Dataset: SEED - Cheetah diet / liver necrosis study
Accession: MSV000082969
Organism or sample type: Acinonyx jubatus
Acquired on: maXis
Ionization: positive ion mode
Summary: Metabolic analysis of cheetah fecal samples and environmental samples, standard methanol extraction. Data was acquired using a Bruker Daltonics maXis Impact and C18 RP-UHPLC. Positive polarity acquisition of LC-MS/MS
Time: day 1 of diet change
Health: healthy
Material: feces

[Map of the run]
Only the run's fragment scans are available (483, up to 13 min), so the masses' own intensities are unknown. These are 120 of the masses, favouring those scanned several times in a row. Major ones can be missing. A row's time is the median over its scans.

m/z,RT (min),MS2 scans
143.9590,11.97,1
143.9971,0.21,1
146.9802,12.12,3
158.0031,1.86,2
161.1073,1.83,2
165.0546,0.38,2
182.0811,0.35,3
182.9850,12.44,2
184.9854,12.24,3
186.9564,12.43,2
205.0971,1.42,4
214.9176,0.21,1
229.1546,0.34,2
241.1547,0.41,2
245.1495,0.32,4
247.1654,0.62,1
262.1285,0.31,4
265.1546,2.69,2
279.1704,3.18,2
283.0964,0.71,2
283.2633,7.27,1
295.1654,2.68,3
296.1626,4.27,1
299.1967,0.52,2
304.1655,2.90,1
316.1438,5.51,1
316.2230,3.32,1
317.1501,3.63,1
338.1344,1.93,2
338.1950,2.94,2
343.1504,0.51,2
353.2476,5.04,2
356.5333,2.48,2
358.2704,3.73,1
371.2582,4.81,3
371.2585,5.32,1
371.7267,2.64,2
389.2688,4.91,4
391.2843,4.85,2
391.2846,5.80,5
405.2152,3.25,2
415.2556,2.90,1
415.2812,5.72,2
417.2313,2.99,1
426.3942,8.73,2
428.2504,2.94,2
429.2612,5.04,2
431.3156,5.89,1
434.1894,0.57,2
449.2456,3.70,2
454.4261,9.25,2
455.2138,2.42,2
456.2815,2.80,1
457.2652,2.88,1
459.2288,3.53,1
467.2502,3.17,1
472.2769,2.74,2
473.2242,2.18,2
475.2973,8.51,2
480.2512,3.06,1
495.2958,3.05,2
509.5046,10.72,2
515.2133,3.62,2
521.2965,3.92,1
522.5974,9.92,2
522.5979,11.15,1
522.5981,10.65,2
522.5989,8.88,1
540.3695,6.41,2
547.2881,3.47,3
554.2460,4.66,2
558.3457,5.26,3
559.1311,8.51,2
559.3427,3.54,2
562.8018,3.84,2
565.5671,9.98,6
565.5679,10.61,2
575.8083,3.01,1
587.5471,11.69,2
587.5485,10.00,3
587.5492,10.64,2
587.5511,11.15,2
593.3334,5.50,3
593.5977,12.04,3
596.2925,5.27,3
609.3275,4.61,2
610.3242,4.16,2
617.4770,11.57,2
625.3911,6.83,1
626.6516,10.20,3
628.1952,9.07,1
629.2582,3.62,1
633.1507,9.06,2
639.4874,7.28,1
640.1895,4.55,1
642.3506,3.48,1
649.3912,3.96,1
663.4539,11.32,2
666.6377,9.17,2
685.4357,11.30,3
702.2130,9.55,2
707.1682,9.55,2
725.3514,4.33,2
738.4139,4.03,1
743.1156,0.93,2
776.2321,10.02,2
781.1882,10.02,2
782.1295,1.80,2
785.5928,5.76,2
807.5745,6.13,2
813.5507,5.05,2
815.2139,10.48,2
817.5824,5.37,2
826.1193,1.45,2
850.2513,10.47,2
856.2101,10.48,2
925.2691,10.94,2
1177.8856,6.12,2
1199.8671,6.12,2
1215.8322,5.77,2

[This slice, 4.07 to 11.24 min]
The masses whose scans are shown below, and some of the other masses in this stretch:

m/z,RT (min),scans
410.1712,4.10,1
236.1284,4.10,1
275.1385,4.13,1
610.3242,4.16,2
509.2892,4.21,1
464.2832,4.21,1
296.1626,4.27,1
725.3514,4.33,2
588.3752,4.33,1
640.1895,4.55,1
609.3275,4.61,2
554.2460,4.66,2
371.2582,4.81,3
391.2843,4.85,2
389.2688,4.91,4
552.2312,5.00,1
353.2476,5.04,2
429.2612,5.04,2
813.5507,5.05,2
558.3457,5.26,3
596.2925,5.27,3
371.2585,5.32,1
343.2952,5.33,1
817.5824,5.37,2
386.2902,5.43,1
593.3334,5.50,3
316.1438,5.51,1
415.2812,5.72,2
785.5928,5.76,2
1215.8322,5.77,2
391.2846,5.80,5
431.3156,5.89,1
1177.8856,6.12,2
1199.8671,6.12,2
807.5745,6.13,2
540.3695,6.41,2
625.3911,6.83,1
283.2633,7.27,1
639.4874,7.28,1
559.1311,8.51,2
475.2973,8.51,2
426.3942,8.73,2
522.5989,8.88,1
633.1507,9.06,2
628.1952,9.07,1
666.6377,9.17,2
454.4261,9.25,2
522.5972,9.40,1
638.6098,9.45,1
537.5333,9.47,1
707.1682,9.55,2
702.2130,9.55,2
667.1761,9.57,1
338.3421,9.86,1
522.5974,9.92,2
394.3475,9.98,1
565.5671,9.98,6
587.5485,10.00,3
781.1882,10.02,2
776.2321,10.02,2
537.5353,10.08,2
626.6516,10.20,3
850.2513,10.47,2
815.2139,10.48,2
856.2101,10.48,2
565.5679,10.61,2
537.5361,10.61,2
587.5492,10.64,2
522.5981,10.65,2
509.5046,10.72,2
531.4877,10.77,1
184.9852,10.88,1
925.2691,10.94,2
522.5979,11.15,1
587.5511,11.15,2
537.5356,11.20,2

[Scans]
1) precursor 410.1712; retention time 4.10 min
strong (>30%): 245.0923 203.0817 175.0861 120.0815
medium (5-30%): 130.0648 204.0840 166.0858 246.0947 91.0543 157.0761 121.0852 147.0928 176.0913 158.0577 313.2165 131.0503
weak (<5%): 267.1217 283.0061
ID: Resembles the [M+H]+ spectrum of a known compound (O=C(CCN1C(=O)C2Cc3ccccc3CN2C1=O)NC(Cc1ccccc1)C(=O)O, m/z 422.1710); the precursor differs by -C. Ion C22H24N3O5+, neutral C22H23N3O5. The link is tentative.
Peak formulas, by exact mass:
- m/z 245.0923 C13H13N2O3+
- m/z 203.0817 C11H11N2O2+
- m/z 175.0861 C10H11N2O+
- m/z 130.0648 C9H8N+
- m/z 120.0815 C8H10N+
- m/z 91.0543 C7H7+

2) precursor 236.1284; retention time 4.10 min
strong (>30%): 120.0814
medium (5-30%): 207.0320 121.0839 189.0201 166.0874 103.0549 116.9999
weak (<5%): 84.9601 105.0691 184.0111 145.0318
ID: Tentative composition C13H18NO3+. This spectrum alone may not be enough to confirm it.
Peak formulas, by exact mass:
- m/z 120.0814 C8H10N+
- m/z 105.0691 C8H9+
- m/z 103.0549 C8H7+
Chance of each structure for C13H17NO3 [M+H]+:
- Phe-C4:0, CCCC(=O)NC(Cc1ccccc1)C(=O)O: 36%
- 2-(2-methylpropanoylamino)-3-phenylpropanoic acid, CC(C)C(=O)NC(Cc1ccccc1)C(=O)O: 4%
- none of these: 60%

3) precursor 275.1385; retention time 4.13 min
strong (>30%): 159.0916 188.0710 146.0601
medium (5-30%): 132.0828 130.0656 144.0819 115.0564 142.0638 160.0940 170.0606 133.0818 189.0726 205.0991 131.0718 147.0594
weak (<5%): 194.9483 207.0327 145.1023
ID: Level 2: C4:0 N-Acyl Tryptophan | C15H18N2O3 | [M+H]+ | OC(=O)C(Cc1c[nH]c2ccccc12)NC(=O)CCC.
Peak formulas, by exact mass:
- m/z 188.0710 C11H10NO2+ (C4H9NO lost)
- m/z 170.0606 C11H8NO+
- m/z 159.0916 C10H11N2+ tryptophan immonium
- m/z 146.0601 C9H8NO+
- m/z 130.0656 C9H8N+ indolylmethyl (quinolinium)

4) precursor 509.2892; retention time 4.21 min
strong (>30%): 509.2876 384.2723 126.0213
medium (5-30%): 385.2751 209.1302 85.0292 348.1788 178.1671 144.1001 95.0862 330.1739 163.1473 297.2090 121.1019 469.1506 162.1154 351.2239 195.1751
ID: C23H45N2O8S+; most likely C23H44N2O8S as [M+H]+. No structure assigned.

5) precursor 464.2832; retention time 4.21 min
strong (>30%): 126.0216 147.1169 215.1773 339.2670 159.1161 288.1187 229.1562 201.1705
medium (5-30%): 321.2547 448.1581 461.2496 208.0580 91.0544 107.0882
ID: Ion formula C26H42NO4S+; adduct and structure open.

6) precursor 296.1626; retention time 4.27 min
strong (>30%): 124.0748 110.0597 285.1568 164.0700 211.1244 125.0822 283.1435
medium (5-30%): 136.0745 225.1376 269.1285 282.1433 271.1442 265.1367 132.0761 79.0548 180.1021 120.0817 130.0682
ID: Fragments with one fitting formula: 125.0822 C5H9N4+, 110.0597 C6H8NO+, 79.0548 C6H7+. No confident formula. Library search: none.

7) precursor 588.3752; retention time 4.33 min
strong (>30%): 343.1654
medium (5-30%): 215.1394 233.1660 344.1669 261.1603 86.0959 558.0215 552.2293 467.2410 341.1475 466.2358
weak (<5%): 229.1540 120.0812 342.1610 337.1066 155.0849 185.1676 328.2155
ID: C31H50N5O6+; most likely C31H49N5O6 as [M+H]+. No structure assigned. Likely class: Polypeptides.
Peak formulas, by exact mass:
- m/z 343.1654 C19H23N2O4+
- m/z 261.1603 C15H21N2O2+
- m/z 215.1394 C10H19N2O3+
- m/z 86.0959 C5H12N+
Chance of each structure for C31H49N5O6 [M+H]+:
- CCC(C)C(NC(=O)C(N)Cc1ccccc1)C(=O)NC(C(=O)N1CCCC1C(=O)NC(C(=O)O)C(C)C)C(C)CC (in silico): 7%
- CC(C)CC(NC(=O)C(N)Cc1ccccc1)C(=O)NC(CC(C)C)C(=O)N1CCCC1C(=O)NC(C(=O)O)C(C)C (in silico): 5%
- none of these: 88%

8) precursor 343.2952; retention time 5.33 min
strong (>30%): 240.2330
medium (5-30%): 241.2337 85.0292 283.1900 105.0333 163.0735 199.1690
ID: Ion formula C19H39N2O3+; adduct and structure open. Likely class: Carboxylic acids and derivatives.
Peak formulas, by exact mass:
- m/z 240.2330 C15H30NO+
- m/z 199.1690 C12H23O2+
- m/z 105.0333 C7H5O+
- m/z 85.0292 C4H5O2+

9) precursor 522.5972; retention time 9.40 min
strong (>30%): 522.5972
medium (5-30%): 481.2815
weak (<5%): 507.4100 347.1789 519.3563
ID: Ion formula C36H76N+; adduct and structure open.

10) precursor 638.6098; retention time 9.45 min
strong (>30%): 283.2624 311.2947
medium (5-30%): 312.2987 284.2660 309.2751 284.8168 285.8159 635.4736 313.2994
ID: Tentative formulas, best first: C40H80NO4+, score 0.55. If C40H80NO4+: peaks explained: 311.2947 C20H39O2+, 283.2624 C18H35O2+. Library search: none.

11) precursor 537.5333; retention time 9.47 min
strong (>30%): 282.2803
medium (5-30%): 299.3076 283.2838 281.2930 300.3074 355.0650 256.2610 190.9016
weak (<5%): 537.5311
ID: Tentative composition C34H69N2O2+. This scan alone may not settle the call.

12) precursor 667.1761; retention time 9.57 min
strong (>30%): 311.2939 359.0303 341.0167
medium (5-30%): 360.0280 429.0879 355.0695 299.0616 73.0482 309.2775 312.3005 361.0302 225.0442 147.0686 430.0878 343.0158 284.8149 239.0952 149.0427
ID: Reads as siloxane background ion.

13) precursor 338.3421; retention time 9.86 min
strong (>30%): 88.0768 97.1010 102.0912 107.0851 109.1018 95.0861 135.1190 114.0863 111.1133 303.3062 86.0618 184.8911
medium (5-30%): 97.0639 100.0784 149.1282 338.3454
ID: Ion formula C22H44NO+; adduct and structure open.

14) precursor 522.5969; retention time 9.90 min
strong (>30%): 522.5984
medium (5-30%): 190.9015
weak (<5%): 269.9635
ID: Ion formula C36H76N+; adduct and structure open. This scan alone may not settle the call.

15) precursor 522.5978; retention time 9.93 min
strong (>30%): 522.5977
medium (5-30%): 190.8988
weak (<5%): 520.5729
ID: Ion formula C36H76N+; adduct and structure open. This scan alone may not settle the call.

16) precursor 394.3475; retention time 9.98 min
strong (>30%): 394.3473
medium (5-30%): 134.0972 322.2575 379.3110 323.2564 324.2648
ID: Ion formula C28H44N+; adduct and structure open. This scan alone may not settle the call.

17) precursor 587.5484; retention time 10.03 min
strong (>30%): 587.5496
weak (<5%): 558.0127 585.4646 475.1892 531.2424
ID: Ion formula C36H72N2NaO2+; adduct and structure open. Another ion of the same compound would help confirm this.

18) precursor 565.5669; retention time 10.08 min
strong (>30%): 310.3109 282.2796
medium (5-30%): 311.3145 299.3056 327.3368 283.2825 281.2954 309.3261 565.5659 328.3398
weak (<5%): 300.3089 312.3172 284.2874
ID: Likely N-[2-(hexadecanoylamino)ethyl]octadecanamide, CCCCCCCCCCCCCCCCCC(=O)NCCNC(=O)CCCCCCCCCCCCCCC or a close isomer (C36H72N2O2, [M+H]+). Likely class: Fatty Acyls.
Peak formulas, by exact mass:
- m/z 565.5659 C36H73N2O2+ precursor
- m/z 327.3368 C20H43N2O+
- m/z 310.3109 C20H40NO+
- m/z 309.3261 C20H41N2+
- m/z 299.3056 C18H39N2O+
- m/z 282.2796 C18H36NO+
- m/z 281.2954 C18H37N2+

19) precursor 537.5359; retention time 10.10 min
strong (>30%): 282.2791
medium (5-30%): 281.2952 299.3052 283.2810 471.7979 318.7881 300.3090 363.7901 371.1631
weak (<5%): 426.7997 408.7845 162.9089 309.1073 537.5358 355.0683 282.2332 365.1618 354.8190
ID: Tentatively N-[2-(hexadecanoylamino)ethyl]hexadecanamide, CCCCCCCCCCCCCCCC(=O)NCCNC(=O)CCCCCCCCCCCCCCC or a related isomer (C34H68N2O2, [M+H]+). Likely class: Fatty Acyls.
Peak formulas, by exact mass:
- m/z 537.5358 C34H69N2O2+ precursor
- m/z 299.3052 C18H39N2O+
- m/z 282.2791 C18H36NO+
- m/z 281.2952 C18H37N2+

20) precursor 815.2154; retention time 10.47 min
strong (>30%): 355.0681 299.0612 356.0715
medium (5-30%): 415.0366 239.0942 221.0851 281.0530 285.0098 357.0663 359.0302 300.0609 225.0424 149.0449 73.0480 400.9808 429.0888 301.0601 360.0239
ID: Fragments with one fitting formula: 149.0449 C5H9O5+. No confident formula. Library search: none.

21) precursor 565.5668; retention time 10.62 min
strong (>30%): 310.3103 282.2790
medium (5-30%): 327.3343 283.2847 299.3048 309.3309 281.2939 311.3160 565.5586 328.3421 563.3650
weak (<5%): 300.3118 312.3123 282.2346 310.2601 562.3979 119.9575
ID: Likely N-[2-(hexadecanoylamino)ethyl]octadecanamide, CCCCCCCCCCCCCCCCCC(=O)NCCNC(=O)CCCCCCCCCCCCCCC or a close isomer (C36H72N2O2, [M+H]+). Likely class: Fatty Acyls.
Peak formulas, by exact mass:
- m/z 310.3103 C20H40NO+
- m/z 299.3048 C18H39N2O+
- m/z 282.2790 C18H36NO+

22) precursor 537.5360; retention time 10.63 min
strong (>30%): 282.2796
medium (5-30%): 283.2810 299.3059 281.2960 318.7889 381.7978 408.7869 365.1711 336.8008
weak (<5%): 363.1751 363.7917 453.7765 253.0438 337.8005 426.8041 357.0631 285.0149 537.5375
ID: Tentatively N-[2-(hexadecanoylamino)ethyl]hexadecanamide, CCCCCCCCCCCCCCCC(=O)NCCNC(=O)CCCCCCCCCCCCCCC or a related isomer (C34H68N2O2, [M+H]+). Likely class: Fatty Acyls.
Peak formulas, by exact mass:
- m/z 537.5375 C34H69N2O2+ precursor
- m/z 299.3059 C18H39N2O+
- m/z 282.2796 C18H36NO+
- m/z 281.2960 C18H37N2+

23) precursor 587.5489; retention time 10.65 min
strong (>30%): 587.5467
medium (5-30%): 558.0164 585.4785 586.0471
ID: Elutes with scan 21, and together they fit one molecule, C36H72N2O2, as [M+H]+ there and [M+Na]+ here. So this ion is probably C36H72N2NaO2+.

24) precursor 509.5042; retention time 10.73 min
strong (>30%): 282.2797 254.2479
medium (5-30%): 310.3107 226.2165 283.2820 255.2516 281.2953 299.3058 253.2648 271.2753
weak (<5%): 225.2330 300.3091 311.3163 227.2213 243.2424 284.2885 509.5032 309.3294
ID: Tentatively N-[2-(tetradecanoylamino)ethyl]hexadecanamide, CCCCCCCCCCCCCCCC(=O)NCCNC(=O)CCCCCCCCCCCCC or a related isomer (C32H64N2O2, [M+H]+). Likely class: Fatty Acyls.
Peak formulas, by exact mass:
- m/z 509.5032 C32H65N2O2+ precursor
- m/z 310.3107 C20H40NO+
- m/z 299.3058 C18H39N2O+
- m/z 282.2797 C18H36NO+
- m/z 281.2953 C18H37N2+
- m/z 271.2753 C16H35N2O+
- m/z 254.2479 C16H32NO+
- m/z 253.2648 C16H33N2+
- m/z 226.2165 C14H28NO+
- m/z 225.2330 C14H29N2+

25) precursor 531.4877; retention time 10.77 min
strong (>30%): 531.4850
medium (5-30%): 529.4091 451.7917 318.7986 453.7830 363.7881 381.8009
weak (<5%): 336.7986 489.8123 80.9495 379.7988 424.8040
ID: Appears at about the same time as scan 24, and together they fit one molecule, C32H64N2O2, as [M+H]+ there and [M+Na]+ here. So this ion is probably C32H64N2NaO2+.

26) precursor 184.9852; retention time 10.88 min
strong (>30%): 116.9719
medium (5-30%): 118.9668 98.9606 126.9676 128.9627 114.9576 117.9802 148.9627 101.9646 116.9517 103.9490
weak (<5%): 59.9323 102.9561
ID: Reads as inorganic or metal-containing ion.

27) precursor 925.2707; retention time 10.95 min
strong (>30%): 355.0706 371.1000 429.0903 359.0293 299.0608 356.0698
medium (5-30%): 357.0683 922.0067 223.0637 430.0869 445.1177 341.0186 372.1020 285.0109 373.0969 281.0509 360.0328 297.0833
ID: Reads as siloxane background ion.

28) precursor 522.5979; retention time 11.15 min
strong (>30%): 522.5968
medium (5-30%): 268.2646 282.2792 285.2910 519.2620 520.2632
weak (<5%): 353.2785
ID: Tentative composition C36H76N+. This scan alone may not settle the call.

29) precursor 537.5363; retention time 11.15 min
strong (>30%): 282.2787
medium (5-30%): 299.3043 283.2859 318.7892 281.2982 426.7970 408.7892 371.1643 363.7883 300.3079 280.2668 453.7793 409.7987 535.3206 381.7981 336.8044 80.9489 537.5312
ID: Tentatively N-[2-(hexadecanoylamino)ethyl]hexadecanamide, CCCCCCCCCCCCCCCC(=O)NCCNC(=O)CCCCCCCCCCCCCCC or a related isomer (C34H68N2O2, [M+H]+).

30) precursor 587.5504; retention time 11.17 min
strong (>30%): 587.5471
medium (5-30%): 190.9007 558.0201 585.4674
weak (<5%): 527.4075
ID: Reads as inorganic or metal-containing ion. This scan alone may not settle the call.

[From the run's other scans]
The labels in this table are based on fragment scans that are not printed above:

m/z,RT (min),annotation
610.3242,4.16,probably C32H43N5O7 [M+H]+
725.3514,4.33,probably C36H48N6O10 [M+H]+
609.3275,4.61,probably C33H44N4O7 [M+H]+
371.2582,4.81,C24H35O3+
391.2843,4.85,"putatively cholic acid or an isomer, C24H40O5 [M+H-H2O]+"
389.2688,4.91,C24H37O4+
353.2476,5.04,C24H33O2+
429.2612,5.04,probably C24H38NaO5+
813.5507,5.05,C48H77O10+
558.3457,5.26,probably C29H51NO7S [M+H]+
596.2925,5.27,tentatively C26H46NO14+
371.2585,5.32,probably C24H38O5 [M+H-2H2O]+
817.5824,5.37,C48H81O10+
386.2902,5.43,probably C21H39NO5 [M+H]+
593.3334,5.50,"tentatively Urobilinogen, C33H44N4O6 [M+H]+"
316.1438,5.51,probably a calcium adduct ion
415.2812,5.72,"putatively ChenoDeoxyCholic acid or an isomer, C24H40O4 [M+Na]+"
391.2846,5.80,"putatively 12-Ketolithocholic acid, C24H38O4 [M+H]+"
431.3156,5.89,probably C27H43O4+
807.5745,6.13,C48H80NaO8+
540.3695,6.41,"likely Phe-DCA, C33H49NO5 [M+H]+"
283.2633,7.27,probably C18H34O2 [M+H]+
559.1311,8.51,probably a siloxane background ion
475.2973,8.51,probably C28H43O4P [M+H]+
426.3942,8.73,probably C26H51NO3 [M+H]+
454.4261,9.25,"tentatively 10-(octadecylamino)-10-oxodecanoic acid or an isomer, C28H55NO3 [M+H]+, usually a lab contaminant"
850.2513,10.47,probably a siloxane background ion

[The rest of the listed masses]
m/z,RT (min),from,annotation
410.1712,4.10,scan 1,probably C22H23N3O5 [M+H]+
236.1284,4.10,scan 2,tentatively C13H18NO3+
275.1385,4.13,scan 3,"putatively C4:0 N-Acyl Tryptophan, C15H18N2O3 [M+H]+"
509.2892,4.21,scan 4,probably C23H44N2O8S [M+H]+
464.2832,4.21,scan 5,probably C26H42NO4S+
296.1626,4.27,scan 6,unknown
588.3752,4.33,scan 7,probably C31H49N5O6 [M+H]+
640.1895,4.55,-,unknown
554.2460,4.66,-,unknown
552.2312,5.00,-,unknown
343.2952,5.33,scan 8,C19H39N2O3+
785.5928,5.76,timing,probably [2M+H]+ of the molecule that gives 415.2812 (putatively ChenoDeoxyCholic acid or an isomer)
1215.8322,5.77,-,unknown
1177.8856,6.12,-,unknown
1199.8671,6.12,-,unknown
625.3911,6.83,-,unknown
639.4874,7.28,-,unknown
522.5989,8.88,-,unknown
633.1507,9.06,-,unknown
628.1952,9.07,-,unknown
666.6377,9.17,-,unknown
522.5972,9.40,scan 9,probably C36H76N+
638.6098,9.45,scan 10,unknown
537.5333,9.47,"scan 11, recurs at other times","tentatively C34H69N2O2+ (perhaps background, or a peak's tail)"
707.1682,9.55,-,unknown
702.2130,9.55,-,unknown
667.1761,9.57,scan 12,probably a siloxane background ion
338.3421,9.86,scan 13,probably C22H44NO+
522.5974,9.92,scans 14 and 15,probably C36H76N+
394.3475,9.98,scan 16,probably C28H44N+
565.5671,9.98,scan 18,"likely N-[2-(hexadecanoylamino)ethyl]octadecanamide or an isomer, C36H72N2O2 [M+H]+, usually a lab contaminant"
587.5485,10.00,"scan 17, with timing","probably [M+Na]+ of the molecule that gives 565.5671 (likely N-[2-(hexadecanoylamino)ethyl]octadecanamide or an isomer), usually a lab contaminant"
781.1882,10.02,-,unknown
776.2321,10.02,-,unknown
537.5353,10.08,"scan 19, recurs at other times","tentatively N-[2-(hexadecanoylamino)ethyl]hexadecanamide or an isomer, C34H68N2O2 [M+H]+, usually a lab contaminant (perhaps background, or a peak's tail)"
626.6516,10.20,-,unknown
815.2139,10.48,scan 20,unknown
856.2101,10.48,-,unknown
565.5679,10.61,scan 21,"likely N-[2-(hexadecanoylamino)ethyl]octadecanamide or an isomer, C36H72N2O2 [M+H]+, usually a lab contaminant"
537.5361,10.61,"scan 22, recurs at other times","tentatively N-[2-(hexadecanoylamino)ethyl]hexadecanamide or an isomer, C34H68N2O2 [M+H]+, usually a lab contaminant (perhaps background, or a peak's tail)"
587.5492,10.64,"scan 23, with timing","probably [M+Na]+ of the molecule that gives 565.5679 (likely N-[2-(hexadecanoylamino)ethyl]octadecanamide or an isomer), usually a lab contaminant"
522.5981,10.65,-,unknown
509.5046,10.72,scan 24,"tentatively N-[2-(tetradecanoylamino)ethyl]hexadecanamide or an isomer, C32H64N2O2 [M+H]+, usually a lab contaminant"
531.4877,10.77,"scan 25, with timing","probably [M+Na]+ of the molecule that gives 509.5046 (C32H64N2O2), usually a lab contaminant"
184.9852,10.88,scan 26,probably an inorganic or metal-containing ion
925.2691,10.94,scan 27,probably a siloxane background ion
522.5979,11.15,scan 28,tentatively C36H76N+
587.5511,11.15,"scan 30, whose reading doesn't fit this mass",unknown
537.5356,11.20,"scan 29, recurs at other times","tentatively N-[2-(hexadecanoylamino)ethyl]hexadecanamide or an isomer, C34H68N2O2 [M+H]+, usually a lab contaminant (perhaps background, or a peak's tail)"

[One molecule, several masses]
- At 5.72 min, 2 masses probably come from one molecule, putatively ChenoDeoxyCholic acid or an isomer (C24H40O4): 415.2812 [M+Na]+ and 785.5928 [2M+H]+.
- At 9.98 min, 2 masses probably come from one molecule, likely N-[2-(hexadecanoylamino)ethyl]octadecanamide or an isomer (C36H72N2O2), usually a lab contaminant: 565.5671 [M+H]+ and 587.5485 [M+Na]+.
- At 10.61 min, 2 masses probably come from one molecule, likely N-[2-(hexadecanoylamino)ethyl]octadecanamide or an isomer (C36H72N2O2), usually a lab contaminant: 565.5679 [M+H]+ and 587.5492 [M+Na]+.
- At 10.72 min, 2 masses probably come from one molecule, tentatively N-[2-(tetradecanoylamino)ethyl]hexadecanamide or an isomer (C32H64N2O2), usually a lab contaminant: 509.5046 [M+H]+ and 531.4877 [M+Na]+.